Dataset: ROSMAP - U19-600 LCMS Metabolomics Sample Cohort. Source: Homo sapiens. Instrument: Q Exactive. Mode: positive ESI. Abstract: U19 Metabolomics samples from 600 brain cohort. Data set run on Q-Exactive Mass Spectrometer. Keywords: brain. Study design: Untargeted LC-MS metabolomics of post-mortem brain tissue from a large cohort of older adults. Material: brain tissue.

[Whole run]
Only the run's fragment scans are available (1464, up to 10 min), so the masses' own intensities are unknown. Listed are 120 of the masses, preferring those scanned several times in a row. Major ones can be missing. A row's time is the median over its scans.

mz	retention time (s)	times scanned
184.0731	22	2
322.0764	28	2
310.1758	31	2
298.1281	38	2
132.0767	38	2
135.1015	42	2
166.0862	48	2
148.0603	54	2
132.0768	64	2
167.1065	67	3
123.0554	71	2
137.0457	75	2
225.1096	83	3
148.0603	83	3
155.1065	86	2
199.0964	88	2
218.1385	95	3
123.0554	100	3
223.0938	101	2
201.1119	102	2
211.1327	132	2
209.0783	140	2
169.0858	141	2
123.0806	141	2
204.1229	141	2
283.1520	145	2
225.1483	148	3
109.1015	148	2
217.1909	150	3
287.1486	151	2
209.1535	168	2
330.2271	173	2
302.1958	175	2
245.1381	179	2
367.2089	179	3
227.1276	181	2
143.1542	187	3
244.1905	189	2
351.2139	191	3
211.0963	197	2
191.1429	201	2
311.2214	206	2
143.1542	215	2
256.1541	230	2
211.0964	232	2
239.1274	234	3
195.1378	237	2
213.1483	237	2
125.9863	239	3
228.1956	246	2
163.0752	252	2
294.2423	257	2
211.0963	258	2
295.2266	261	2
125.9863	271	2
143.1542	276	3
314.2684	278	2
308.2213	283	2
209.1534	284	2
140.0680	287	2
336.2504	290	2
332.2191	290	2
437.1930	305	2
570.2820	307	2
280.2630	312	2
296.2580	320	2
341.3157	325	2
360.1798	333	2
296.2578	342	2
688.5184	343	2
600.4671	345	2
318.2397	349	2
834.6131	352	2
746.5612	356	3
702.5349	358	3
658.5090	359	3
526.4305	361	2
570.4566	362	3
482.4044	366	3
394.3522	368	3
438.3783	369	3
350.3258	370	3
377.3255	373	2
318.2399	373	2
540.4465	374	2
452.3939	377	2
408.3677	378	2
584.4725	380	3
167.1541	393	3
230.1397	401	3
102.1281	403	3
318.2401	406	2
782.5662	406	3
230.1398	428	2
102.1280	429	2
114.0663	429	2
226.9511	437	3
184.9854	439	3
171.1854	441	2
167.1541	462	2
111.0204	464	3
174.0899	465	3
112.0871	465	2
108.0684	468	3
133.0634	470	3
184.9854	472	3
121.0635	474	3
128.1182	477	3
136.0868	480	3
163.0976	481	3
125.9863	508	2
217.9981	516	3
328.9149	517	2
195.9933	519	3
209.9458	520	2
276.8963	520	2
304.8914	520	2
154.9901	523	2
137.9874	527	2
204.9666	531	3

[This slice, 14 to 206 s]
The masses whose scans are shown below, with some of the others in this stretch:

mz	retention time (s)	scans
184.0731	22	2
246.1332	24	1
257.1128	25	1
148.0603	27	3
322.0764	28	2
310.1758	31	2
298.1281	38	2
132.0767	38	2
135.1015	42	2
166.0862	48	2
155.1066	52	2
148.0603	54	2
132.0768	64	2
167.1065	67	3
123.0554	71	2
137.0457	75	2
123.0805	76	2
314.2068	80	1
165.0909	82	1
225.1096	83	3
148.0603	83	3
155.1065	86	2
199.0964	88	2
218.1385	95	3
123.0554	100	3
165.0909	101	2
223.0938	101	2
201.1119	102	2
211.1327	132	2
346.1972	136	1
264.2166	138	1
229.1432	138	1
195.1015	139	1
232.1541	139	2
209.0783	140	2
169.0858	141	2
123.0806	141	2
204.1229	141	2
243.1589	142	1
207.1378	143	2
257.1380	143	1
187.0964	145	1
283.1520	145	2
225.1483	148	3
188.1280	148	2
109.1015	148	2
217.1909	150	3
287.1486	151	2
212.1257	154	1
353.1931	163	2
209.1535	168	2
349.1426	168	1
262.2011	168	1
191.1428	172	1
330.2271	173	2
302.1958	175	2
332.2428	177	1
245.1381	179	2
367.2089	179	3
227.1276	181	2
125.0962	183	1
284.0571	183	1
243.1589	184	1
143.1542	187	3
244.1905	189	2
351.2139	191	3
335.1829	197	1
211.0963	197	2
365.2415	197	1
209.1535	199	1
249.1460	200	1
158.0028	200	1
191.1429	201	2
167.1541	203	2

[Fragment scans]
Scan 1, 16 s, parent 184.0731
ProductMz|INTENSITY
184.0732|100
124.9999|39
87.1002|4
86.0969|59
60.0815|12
Phosphocholine, C5H15NO4P, [M]+, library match (level 2). SMILES C[N+](C)(C)CCOP(=O)(O)O Stereochemistry is not determined.
Assigned peaks: 60.0815 = C3H10N+ protonated trimethylamine; 86.0969 = C5H12N+ (H3PO4 lost); 124.9999 = C2H6O4P+ (C3H9N lost); 184.0732 = C5H15NO4P+ precursor

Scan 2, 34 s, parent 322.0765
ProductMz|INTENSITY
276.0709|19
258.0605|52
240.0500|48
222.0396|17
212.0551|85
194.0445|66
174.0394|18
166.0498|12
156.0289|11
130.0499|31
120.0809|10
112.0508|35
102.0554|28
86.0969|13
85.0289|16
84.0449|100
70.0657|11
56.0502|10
Likely formula C11H15NO10 ([M+H]+, ion C11H16NO10+).
Ranked candidates for C11H15NO10 [M+H]+: O=C(O)CCC(NC(=O)CC(O)(CC(=O)O)C(=O)O)C(=O)O: 0.06; O=C(O)CCC(NC(=O)C(O)(CC(=O)O)CC(=O)O)C(=O)O: 0.05; something else: 0.89
Assigned peaks: 56.0502 = C3H6N+; 70.0657 = C4H8N+; 84.0449 = C4H6NO+; 85.0289 = C4H5O2+; 86.0969 = C5H12N+; 102.0554 = C4H8NO2+; 120.0809 = C8H10N+; 130.0499 = C5H8NO3+ (C6H8O7 lost); 156.0289 = C6H6NO4+ (C5H10O6 lost); 166.0498 = C8H8NO3+ (C3H8O7 lost); 174.0394 = C6H8NO5+ (C5H8O5 lost); 194.0445 = C9H8NO4+; 212.0551 = C9H10NO5+ (C2H6O5 lost); 222.0396 = C10H8NO5+; 240.0500 = C10H10NO6+; 258.0605 = C10H12NO7+ (CH2O2 + H2O lost); 276.0709 = C10H14NO8+ (CH2O2 lost)

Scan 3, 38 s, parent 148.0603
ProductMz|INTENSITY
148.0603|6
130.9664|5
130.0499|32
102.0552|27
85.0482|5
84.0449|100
C5H9NO4, seen as [M+H]+. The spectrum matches glutamic acid, OC(=O)C(N)CCC(=O)O (MSI level 2). Isomers are not excluded. Compound class: Organic acids and derivatives / Carboxylic acids and derivatives.
Assigned peaks: 84.0449 = C4H6NO+ (CH2O2 + H2O lost); 102.0552 = C4H8NO2+ (CH2O2 lost); 130.0499 = C5H8NO3+ (H2O lost); 148.0603 = C5H10NO4+ precursor

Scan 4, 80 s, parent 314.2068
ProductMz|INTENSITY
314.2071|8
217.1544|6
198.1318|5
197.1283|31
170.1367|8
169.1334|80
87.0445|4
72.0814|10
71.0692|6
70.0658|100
[M+H]+ of C15H27N3O4; probably Pro-Val-Val, CC(C)C(NC(=O)C(NC(=O)C1CCCN1)C(C)C)C(=O)O or a near isomer. Likely class: Polypeptides.
Assigned peaks: 70.0658 = C4H8N+; 72.0814 = C4H10N+; 87.0445 = C4H7O2+; 169.1334 = C9H17N2O+ (C6H11NO3 lost); 197.1283 = C10H17N2O2+ (C5H11NO2 lost); 217.1544 = C10H21N2O3+ (C5H7NO lost); 314.2071 = C15H28N3O4+ precursor

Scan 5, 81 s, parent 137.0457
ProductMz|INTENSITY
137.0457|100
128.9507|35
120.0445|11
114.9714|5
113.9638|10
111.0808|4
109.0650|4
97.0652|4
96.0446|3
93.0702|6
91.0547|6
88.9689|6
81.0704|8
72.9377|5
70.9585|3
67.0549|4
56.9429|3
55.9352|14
Tentative composition C5H5N4O+. A better scan would help confirm this.

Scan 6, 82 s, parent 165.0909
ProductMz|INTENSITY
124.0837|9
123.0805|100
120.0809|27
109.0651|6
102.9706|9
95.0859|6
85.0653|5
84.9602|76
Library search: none. Formula: undetermined. Mass differences fit C2H2O to 123.0805. Low-mass fragments fit 123.0805 C8H11O+, 120.0809 C8H10N+, 109.0651 C7H9O+, 95.0859 C7H11+, 85.0653 C5H9O+. Often a marker: 120.0809 (phenylalanine immonium); isomers are possible.

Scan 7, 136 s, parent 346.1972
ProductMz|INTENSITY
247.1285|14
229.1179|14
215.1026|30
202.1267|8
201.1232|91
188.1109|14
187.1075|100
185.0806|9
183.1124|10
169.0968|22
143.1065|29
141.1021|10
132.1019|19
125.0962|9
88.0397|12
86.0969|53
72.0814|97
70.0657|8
Likely formula C15H27N3O6 ([M+H]+, ion C15H28N3O6+). Likely class: Polypeptides.
Ranked candidates for C15H27N3O6 [M+H]+: Val-Asp-Ile, CCC(C)C(NC(=O)C(CC(=O)O)NC(=O)C(N)C(C)C)C(=O)O: 0.09; Val-Asp-Leu, CC(C)CC(NC(=O)C(CC(=O)O)NC(=O)C(N)C(C)C)C(=O)O: 0.07; something else: 0.84
Assigned peaks: 70.0657 = C4H8N+; 72.0814 = C4H10N+; 86.0969 = C5H12N+; 88.0397 = C3H6NO2+; 125.0962 = C8H13O+; 132.1019 = C6H14NO2+; 141.1021 = C7H13N2O+; 143.1065 = C8H15O2+; 169.0968 = C8H13N2O2+ (C7H15NO4 lost); 183.1124 = C9H15N2O2+ (C6H13NO4 lost); 185.0806 = C9H13O4+ (C6H15N3O2 lost); 187.1075 = C8H15N2O3+ (C7H13NO3 lost); 201.1232 = C9H17N2O3+ (C6H11NO3 lost); 215.1026 = C9H15N2O4+ (C6H13NO2 lost); 229.1179 = C10H17N2O4+ (C5H11NO2 lost); 247.1285 = C10H19N2O5+ (C5H9NO lost)

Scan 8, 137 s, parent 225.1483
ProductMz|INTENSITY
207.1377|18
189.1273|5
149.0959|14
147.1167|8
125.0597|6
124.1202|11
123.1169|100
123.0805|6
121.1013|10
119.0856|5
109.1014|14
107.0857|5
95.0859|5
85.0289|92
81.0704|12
Ion formula C13H21O3+; adduct and structure open.
Assigned peaks: 81.0704 = C6H9+ (C7H12O3 lost); 85.0289 = C4H5O2+ (C9H16O lost); 95.0859 = C7H11+ (C6H10O3 lost); 107.0857 = C8H11+ (C5H10O3 lost); 109.1014 = C8H13+ (C5H8O3 lost); 119.0856 = C9H11+ (C4H10O3 lost); 121.1013 = C9H13+ (C4H8O3 lost); 123.0805 = C8H11O+ (C5H10O2 lost); 123.1169 = C9H15+ (C4H6O3 lost); 125.0597 = C7H9O2+ (C6H12O lost); 147.1167 = C11H15+ (C2H6O3 lost); 149.0959 = C10H13O+ (C3H8O2 lost); 189.1273 = C13H17O+ (2 H2O lost); 207.1377 = C13H19O2+ (H2O lost)

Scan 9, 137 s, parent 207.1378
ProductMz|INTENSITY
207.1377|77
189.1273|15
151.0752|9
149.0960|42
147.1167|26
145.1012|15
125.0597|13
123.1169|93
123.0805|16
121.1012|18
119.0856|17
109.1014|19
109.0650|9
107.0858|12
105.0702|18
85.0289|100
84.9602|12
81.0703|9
Ion formula C13H19O2+; adduct and structure open.
Assigned peaks: 81.0703 = C6H9+ (C7H10O2 lost); 85.0289 = C4H5O2+ (C9H14 lost); 105.0702 = C8H9+ (C5H10O2 lost); 107.0858 = C8H11+ (C5H8O2 lost); 109.0650 = C7H9O+ (C6H10O lost); 109.1014 = C8H13+ (C5H6O2 lost); 119.0856 = C9H11+ (C4H8O2 lost); 121.1012 = C9H13+ (C4H6O2 lost); 123.0805 = C8H11O+ (C5H8O lost); 123.1169 = C9H15+ (C4H4O2 lost); 125.0597 = C7H9O2+ (C6H10 lost); 145.1012 = C11H13+ (C2H6O2 lost); 147.1167 = C11H15+ (C2H4O2 lost); 149.0960 = C10H13O+ (C3H6O lost); 151.0752 = C9H11O2+ (C4H8 lost); 189.1273 = C13H17O+ (H2O lost); 207.1377 = C13H19O2+ precursor

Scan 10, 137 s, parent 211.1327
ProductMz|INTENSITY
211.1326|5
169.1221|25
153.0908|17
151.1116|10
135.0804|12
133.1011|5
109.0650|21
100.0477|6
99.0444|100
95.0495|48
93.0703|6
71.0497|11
Ion formula C12H19O3+; adduct and structure open.
Assigned peaks: 71.0497 = C4H7O+ (C8H12O2 lost); 93.0703 = C7H9+ (C5H10O3 lost); 95.0495 = C6H7O+ (C6H12O2 lost); 99.0444 = C5H7O2+ (C7H12O lost); 109.0650 = C7H9O+ (C5H10O2 lost); 133.1011 = C10H13+ (C2H6O3 lost); 135.0804 = C9H11O+ (C3H8O2 lost); 151.1116 = C10H15O+ (C2H4O2 lost); 153.0908 = C9H13O2+ (C3H6O lost); 169.1221 = C10H17O2+ (C2H2O lost); 211.1326 = C12H19O3+ precursor

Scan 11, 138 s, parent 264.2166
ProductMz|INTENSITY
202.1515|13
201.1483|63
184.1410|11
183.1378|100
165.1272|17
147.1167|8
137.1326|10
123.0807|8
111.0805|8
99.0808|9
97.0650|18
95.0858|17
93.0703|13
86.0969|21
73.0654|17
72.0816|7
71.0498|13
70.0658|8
Ion formula C13H30NO4+; adduct and structure open.
Assigned peaks: 71.0498 = C4H7O+; 73.0654 = C4H9O+ (C9H21NO3 lost); 93.0703 = C7H9+; 95.0858 = C7H11+; 97.0650 = C6H9O+; 99.0808 = C6H11O+; 111.0805 = C7H11O+; 123.0807 = C8H11O+; 137.1326 = C10H17+; 147.1167 = C11H15+; 165.1272 = C11H17O+; 183.1378 = C11H19O2+; 201.1483 = C11H21O3+

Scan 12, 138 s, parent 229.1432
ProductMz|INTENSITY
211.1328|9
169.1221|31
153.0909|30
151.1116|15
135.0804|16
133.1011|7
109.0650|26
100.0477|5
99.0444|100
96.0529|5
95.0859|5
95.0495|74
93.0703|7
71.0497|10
Likely formula C12H20O4 ([M+H]+, ion C12H21O4+).
Assigned peaks: 71.0497 = C4H7O+ (C8H14O3 lost); 93.0703 = C7H9+ (C5H12O4 lost); 95.0495 = C6H7O+ (C6H14O3 lost); 95.0859 = C7H11+ (C5H10O4 lost); 99.0444 = C5H7O2+ (C7H14O2 lost); 109.0650 = C7H9O+ (C5H12O3 lost); 133.1011 = C10H13+; 135.0804 = C9H11O+; 151.1116 = C10H15O+ (C2H6O3 lost); 153.0909 = C9H13O2+ (C3H8O2 lost); 169.1221 = C10H17O2+ (C2H4O2 lost); 211.1328 = C12H19O3+ (H2O lost)

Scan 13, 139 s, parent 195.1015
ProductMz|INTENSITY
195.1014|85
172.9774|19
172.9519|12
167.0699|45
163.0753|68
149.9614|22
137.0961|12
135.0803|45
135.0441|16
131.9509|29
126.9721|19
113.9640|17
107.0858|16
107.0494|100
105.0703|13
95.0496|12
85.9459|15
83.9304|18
Ion formula C11H15O3+; adduct and structure open.
Ranked candidates for C11H14O3 [M+H]+: COC(=O)C1=CC(=O)C2CCCCC12: 0.15; COC(=O)C1=CC2CCC1(C)C(=O)C2: 0.05; something else: 0.80
Assigned peaks: 95.0496 = C6H7O+ (C5H8O2 lost); 105.0703 = C8H9+ (C3H6O3 lost); 107.0494 = C7H7O+ (C4H8O2 lost); 107.0858 = C8H11+ (C3H4O3 lost); 135.0441 = C8H7O2+ (C3H8O lost); 135.0803 = C9H11O+ (C2H4O2 lost); 137.0961 = C9H13O+ (C2H2O2 lost); 163.0753 = C10H11O2+ (CH4O lost); 167.0699 = C9H11O3+ (C2H4 lost); 195.1014 = C11H15O3+ precursor

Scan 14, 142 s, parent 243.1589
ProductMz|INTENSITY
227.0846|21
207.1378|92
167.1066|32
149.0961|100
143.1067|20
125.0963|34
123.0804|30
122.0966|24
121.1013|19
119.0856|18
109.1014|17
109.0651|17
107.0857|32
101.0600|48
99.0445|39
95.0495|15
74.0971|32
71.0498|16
Likely formula C13H22O4 ([M+H]+, ion C13H23O4+).
Assigned peaks: 71.0498 = C4H7O+ (C9H16O3 lost); 95.0495 = C6H7O+ (C7H16O3 lost); 99.0445 = C5H7O2+ (C8H16O2 lost); 101.0600 = C5H9O2+ (C8H14O2 lost); 107.0857 = C8H11+ (C5H12O4 lost); 109.0651 = C7H9O+ (C6H14O3 lost); 109.1014 = C8H13+ (C5H10O4 lost); 119.0856 = C9H11+; 121.1013 = C9H13+ (C4H10O4 lost); 123.0804 = C8H11O+ (C5H12O3 lost); 125.0963 = C8H13O+ (C5H10O3 lost); 143.1067 = C8H15O2+ (C5H8O2 lost); 149.0961 = C10H13O+; 167.1066 = C10H15O2+ (C3H8O2 lost); 207.1378 = C13H19O2+ (2 H2O lost)

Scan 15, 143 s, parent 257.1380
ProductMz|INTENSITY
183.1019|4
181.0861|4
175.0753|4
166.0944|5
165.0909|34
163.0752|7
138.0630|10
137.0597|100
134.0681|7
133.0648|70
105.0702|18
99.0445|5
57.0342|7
Likely formula C13H20O5 ([M+H]+, ion C13H21O5+).
Ranked candidates for C13H20O5 [M+H]+: 2-[4-(3-Hydroxypropyl)-2-methoxyphenoxy]-1,3-propanediol, COc1cc(CCCO)ccc1OC(CO)CO: 0.18; something else: 0.82
Assigned peaks: 57.0342 = C3H5O+; 99.0445 = C5H7O2+ (C8H14O3 lost); 105.0702 = C8H9+ (C5H12O5 lost); 133.0648 = C9H9O+; 137.0597 = C8H9O2+ (C5H12O3 lost); 163.0752 = C10H11O2+; 165.0909 = C10H13O2+ (C3H8O3 lost); 175.0753 = C11H11O2+; 181.0861 = C10H13O3+ (C3H8O2 lost); 183.1019 = C10H15O3+ (C3H6O2 lost)

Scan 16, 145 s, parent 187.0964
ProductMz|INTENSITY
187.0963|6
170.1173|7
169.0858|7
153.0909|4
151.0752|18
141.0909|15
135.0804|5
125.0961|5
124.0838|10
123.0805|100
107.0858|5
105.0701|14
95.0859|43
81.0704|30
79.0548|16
Ion formula C9H15O4+; adduct and structure open.
Assigned peaks: 79.0548 = C6H7+ (C3H8O4 lost); 81.0704 = C6H9+ (C3H6O4 lost); 95.0859 = C7H11+ (C2H4O4 lost); 105.0701 = C8H9+; 107.0858 = C8H11+ (CH4O4 lost); 123.0805 = C8H11O+ (CH2O2 + H2O lost); 125.0961 = C8H13O+ (CH2O3 lost); 141.0909 = C8H13O2+ (CH2O2 lost); 151.0752 = C9H11O2+ (2 H2O lost); 169.0858 = C9H13O3+ (H2O lost); 187.0963 = C9H15O4+ precursor

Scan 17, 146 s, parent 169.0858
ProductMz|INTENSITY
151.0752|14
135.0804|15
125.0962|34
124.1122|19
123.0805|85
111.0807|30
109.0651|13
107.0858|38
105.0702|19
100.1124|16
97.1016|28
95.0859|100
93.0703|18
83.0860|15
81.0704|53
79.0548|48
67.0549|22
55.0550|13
Ion formula C9H13O3+; adduct and structure open.
Assigned peaks: 55.0550 = C4H7+ (C5H6O3 lost); 67.0549 = C5H7+ (C4H6O3 lost); 79.0548 = C6H7+ (C3H6O3 lost); 81.0704 = C6H9+ (C3H4O3 lost); 83.0860 = C6H11+ (C3H2O3 lost); 93.0703 = C7H9+ (C2H4O3 lost); 95.0859 = C7H11+ (C2H2O3 lost); 97.1016 = C7H13+ (C2O3 lost); 105.0702 = C8H9+ (CH2O2 + H2O lost); 107.0858 = C8H11+ (CH2O3 lost); 109.0651 = C7H9O+ (C2H4O2 lost); 111.0807 = C7H11O+ (C2H2O2 lost); 123.0805 = C8H11O+ (CH2O2 lost); 125.0962 = C8H13O+ (CO2 lost); 151.0752 = C9H11O2+ (H2O lost)

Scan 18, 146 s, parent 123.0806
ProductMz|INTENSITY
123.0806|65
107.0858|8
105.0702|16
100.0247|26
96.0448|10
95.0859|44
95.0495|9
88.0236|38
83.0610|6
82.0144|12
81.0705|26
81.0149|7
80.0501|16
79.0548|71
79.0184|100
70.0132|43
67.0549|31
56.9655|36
Likely formula C8H10O ([M+H]+, ion C8H11O+).
Assigned peaks: 67.0549 = C5H7+ (C3H4O lost); 79.0184 = C5H3O+ (C3H8 lost); 79.0548 = C6H7+ (C2H4O lost); 81.0705 = C6H9+ (C2H2O lost); 95.0495 = C6H7O+ (C2H4 lost); 95.0859 = C7H11+ (CO lost); 105.0702 = C8H9+ (H2O lost); 123.0806 = C8H11O+ precursor

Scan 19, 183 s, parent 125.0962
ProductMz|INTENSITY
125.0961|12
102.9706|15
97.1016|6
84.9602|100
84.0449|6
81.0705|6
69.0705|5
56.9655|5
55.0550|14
Likely formula C8H12O ([M+H]+, ion C8H13O+). Some main peaks are unassigned, so the spectrum may be mixed.

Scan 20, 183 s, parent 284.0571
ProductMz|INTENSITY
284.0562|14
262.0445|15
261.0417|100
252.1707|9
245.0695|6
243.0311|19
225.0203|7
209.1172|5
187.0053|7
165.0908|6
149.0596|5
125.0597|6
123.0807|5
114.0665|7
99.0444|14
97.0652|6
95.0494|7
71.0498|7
Tentative composition C10H15NNaO5S+. This ion alone may not settle the call. Some main peaks are unassigned, so the spectrum may be mixed.

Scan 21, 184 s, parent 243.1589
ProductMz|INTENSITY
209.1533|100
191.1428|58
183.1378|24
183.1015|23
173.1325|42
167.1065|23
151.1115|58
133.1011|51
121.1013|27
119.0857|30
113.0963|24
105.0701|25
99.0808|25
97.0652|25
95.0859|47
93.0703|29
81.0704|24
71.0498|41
Likely formula C13H22O4 ([M+H]+, ion C13H23O4+).
Assigned peaks: 71.0498 = C4H7O+ (C9H16O3 lost); 81.0704 = C6H9+ (C7H14O4 lost); 93.0703 = C7H9+ (C6H14O4 lost); 95.0859 = C7H11+ (C6H12O4 lost); 97.0652 = C6H9O+ (C7H14O3 lost); 99.0808 = C6H11O+ (C7H12O3 lost); 105.0701 = C8H9+; 113.0963 = C7H13O+ (C6H10O3 lost); 119.0857 = C9H11+; 121.1013 = C9H13+ (C4H10O4 lost); 133.1011 = C10H13+; 151.1115 = C10H15O+ (C3H8O3 lost); 167.1065 = C10H15O2+ (C3H8O2 lost); 183.1015 = C10H15O3+ (C3H8O lost); 183.1378 = C11H19O2+ (C2H4O2 lost)

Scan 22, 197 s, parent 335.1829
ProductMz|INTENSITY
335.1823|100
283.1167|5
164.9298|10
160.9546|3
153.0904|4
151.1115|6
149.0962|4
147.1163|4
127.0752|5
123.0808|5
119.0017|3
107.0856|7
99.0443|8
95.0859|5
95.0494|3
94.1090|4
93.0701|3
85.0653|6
Tentative composition C17H28NaO5+. This ion alone may not settle the call.
Assigned peaks: 85.0653 = C5H9O+; 93.0701 = C7H9+; 95.0494 = C6H7O+; 95.0859 = C7H11+; 99.0443 = C5H7O2+; 107.0856 = C8H11+; 123.0808 = C8H11O+; 127.0752 = C7H11O2+; 147.1163 = C11H15+ (C6H13NaO5 lost); 149.0962 = C10H13O+ (C7H15NaO4 lost); 151.1115 = C10H15O+ (C7H13NaO4 lost); 153.0904 = C9H13O2+ (C8H15NaO3 lost); 335.1823 = C17H28NaO5+ precursor

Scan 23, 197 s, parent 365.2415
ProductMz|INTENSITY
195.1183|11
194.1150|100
Tentative composition C18H34N2NaO4+.
Assigned peaks: 194.1150 = C9H17NNaO2+ (C9H17NO2 lost)

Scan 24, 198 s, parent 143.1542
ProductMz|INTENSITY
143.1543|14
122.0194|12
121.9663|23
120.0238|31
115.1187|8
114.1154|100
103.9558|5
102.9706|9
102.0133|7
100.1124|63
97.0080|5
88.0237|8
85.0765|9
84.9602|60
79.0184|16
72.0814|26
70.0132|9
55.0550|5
Likely formula C8H18N2 ([M+H]+, ion C8H19N2+).
Assigned peaks: 55.0550 = C4H7+ (C4H12N2 lost); 72.0814 = C4H10N+ (C4H9N lost); 85.0765 = C4H9N2+ (C4H10 lost); 100.1124 = C6H14N+ (C2H5N lost); 143.1543 = C8H19N2+ precursor

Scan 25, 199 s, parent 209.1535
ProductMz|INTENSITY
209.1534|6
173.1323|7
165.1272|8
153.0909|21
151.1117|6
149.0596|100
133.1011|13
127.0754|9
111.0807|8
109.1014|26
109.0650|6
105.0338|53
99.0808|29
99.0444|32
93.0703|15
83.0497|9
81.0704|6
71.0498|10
Likely formula C13H20O2 ([M+H]+, ion C13H21O2+).
Assigned peaks: 71.0498 = C4H7O+ (C9H14O lost); 81.0704 = C6H9+ (C7H12O2 lost); 83.0497 = C5H7O+ (C8H14O lost); 93.0703 = C7H9+ (C6H12O2 lost); 99.0444 = C5H7O2+ (C8H14 lost); 99.0808 = C6H11O+ (C7H10O lost); 105.0338 = C7H5O+; 109.0650 = C7H9O+ (C6H12O lost); 109.1014 = C8H13+ (C5H8O2 lost); 111.0807 = C7H11O+ (C6H10O lost); 127.0754 = C7H11O2+ (C6H10 lost); 133.1011 = C10H13+ (C3H8O2 lost); 151.1117 = C10H15O+ (C3H6O lost); 153.0909 = C9H13O2+ (C4H8 lost); 165.1272 = C11H17O+ (C2H4O lost); 173.1323 = C13H17+ (2 H2O lost); 209.1534 = C13H21O2+ precursor

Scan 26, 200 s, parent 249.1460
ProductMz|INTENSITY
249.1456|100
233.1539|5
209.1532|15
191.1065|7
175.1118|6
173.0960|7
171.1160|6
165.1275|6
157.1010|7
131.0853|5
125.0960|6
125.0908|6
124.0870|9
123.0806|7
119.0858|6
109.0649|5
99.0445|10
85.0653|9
Likely formula C13H22O3 ([M+Na]+, ion C13H22NaO3+). This ion alone may not settle the call.
Assigned peaks: 85.0653 = C5H9O+ (C8H13NaO2 lost); 99.0445 = C5H7O2+ (C8H15NaO lost); 109.0649 = C7H9O+ (C6H13NaO2 lost); 119.0858 = C9H11+; 123.0806 = C8H11O+ (C5H11NaO2 lost); 125.0960 = C8H13O+ (C5H9NaO2 lost); 131.0853 = C10H11+; 157.1010 = C12H13+; 165.1275 = C11H17O+ (C2H5NaO2 lost); 175.1118 = C12H15O+; 209.1532 = C13H21O2+ (HNaO lost); 249.1456 = C13H22NaO3+ precursor

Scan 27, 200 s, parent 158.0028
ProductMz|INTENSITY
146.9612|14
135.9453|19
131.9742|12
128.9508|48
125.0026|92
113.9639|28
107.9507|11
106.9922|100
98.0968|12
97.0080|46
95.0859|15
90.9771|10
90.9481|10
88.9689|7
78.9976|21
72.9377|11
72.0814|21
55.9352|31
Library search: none. Formula: undetermined.

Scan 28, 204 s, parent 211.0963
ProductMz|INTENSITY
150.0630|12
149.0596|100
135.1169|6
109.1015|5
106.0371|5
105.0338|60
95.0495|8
Likely 2-(2-Hydroxyethoxy)ethyl benzoate, O=C(OCCOCCO)c1ccccc1 (C11H14O4, [M+H]+). Likely class: Benzene and substituted derivatives.
Ranked candidates for C11H14O4 [M+H]+: 2-(2-Hydroxyethoxy)ethyl benzoate, O=C(OCCOCCO)c1ccccc1: 0.74; something else: 0.26
Assigned peaks: 95.0495 = C6H7O+ (C5H8O3 lost); 105.0338 = C7H5O+ benzoyl; 109.1015 = C8H13+ (C3H2O4 lost); 149.0596 = C9H9O2+ (C2H6O2 lost)

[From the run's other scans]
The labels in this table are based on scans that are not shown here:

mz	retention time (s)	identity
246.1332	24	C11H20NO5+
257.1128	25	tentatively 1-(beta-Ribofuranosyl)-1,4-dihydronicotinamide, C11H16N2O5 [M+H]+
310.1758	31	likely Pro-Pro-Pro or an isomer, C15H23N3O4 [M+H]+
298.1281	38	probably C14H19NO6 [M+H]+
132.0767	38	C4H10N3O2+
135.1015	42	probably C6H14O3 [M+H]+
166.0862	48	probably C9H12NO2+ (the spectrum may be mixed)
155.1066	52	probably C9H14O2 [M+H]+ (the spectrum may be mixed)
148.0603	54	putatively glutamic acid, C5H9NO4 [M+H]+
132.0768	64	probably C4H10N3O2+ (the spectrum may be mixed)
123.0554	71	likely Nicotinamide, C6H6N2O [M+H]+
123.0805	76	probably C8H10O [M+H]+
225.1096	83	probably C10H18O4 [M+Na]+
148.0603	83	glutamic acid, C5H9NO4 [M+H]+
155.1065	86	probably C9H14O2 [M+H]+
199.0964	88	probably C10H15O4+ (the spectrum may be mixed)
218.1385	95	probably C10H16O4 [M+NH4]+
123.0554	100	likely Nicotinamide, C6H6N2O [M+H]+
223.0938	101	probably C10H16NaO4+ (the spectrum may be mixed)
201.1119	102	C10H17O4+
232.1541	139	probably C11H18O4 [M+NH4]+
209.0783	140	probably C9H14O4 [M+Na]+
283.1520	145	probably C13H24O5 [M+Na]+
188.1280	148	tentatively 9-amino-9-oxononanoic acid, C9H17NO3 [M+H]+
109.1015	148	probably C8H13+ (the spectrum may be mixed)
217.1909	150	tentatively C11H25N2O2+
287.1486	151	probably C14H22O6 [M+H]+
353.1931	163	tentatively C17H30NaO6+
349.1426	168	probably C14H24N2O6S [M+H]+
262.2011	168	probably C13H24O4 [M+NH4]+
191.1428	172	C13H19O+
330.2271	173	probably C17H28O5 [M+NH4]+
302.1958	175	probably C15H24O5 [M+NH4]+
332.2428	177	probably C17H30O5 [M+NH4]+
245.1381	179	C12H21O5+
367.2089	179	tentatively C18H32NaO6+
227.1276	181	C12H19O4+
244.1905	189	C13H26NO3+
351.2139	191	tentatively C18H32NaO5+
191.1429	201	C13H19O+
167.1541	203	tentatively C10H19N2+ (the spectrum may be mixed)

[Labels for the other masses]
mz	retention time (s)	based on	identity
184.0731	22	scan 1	putatively Phosphocholine, C5H15NO4P [M]+
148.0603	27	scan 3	putatively glutamic acid, C5H9NO4 [M+H]+
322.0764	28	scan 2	probably C11H15NO10 [M+H]+
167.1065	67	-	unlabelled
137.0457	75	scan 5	tentatively C5H5N4O+
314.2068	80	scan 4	likely Pro-Val-Val or an isomer, C15H27N3O4 [M+H]+
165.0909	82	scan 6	unlabelled
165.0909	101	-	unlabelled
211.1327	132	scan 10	C12H19O3+
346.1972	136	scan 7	probably C15H27N3O6 [M+H]+
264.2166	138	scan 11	C13H30NO4+
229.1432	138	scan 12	probably C12H20O4 [M+H]+
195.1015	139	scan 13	C11H15O3+
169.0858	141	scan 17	C9H13O3+
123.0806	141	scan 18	probably C8H10O [M+H]+
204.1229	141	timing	probably [M+NH4]+ of the molecule that gives 209.0783 (C9H14O4)
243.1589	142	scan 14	probably C13H22O4 [M+H]+
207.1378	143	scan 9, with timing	probably [M+H-2H2O]+ of the molecule that gives 243.1589 (C13H22O4)
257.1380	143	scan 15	probably C13H20O5 [M+H]+
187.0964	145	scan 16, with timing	probably [M+H]+ of the molecule that gives 209.0783 (C9H14O4)
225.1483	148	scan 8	C13H21O3+
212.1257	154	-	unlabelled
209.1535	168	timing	probably [M+H-2H2O]+ of the molecule that gives 262.2011 (C13H24O4)
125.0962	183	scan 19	probably C8H12O [M+H]+ (the spectrum may be mixed)
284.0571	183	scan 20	tentatively C10H15NNaO5S+ (the spectrum may be mixed)
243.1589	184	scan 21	probably C13H22O4 [M+H]+
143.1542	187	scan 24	probably C8H18N2 [M+H]+
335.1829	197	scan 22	tentatively C17H28NaO5+
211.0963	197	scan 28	likely 2-(2-Hydroxyethoxy)ethyl benzoate, C11H14O4 [M+H]+, usually a lab contaminant
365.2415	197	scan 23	tentatively C18H34N2NaO4+
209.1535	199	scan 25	probably C13H20O2 [M+H]+
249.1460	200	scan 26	probably C13H22O3 [M+Na]+
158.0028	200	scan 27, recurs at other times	unlabelled (perhaps background, or a peak's tail)

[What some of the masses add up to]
- At 140 s, 3 masses probably come from one molecule, C9H14O4: 209.0783 [M+Na]+, 187.0964 [M+H]+ and 204.1229 [M+NH4]+.
- At 142 s, 2 masses probably come from one molecule, C13H22O4: 243.1589 [M+H]+ and 207.1378 [M+H-2H2O]+.
- At 168 s, 2 masses probably come from one molecule, C13H24O4: 262.2011 [M+NH4]+ and 209.1535 [M+H-2H2O]+.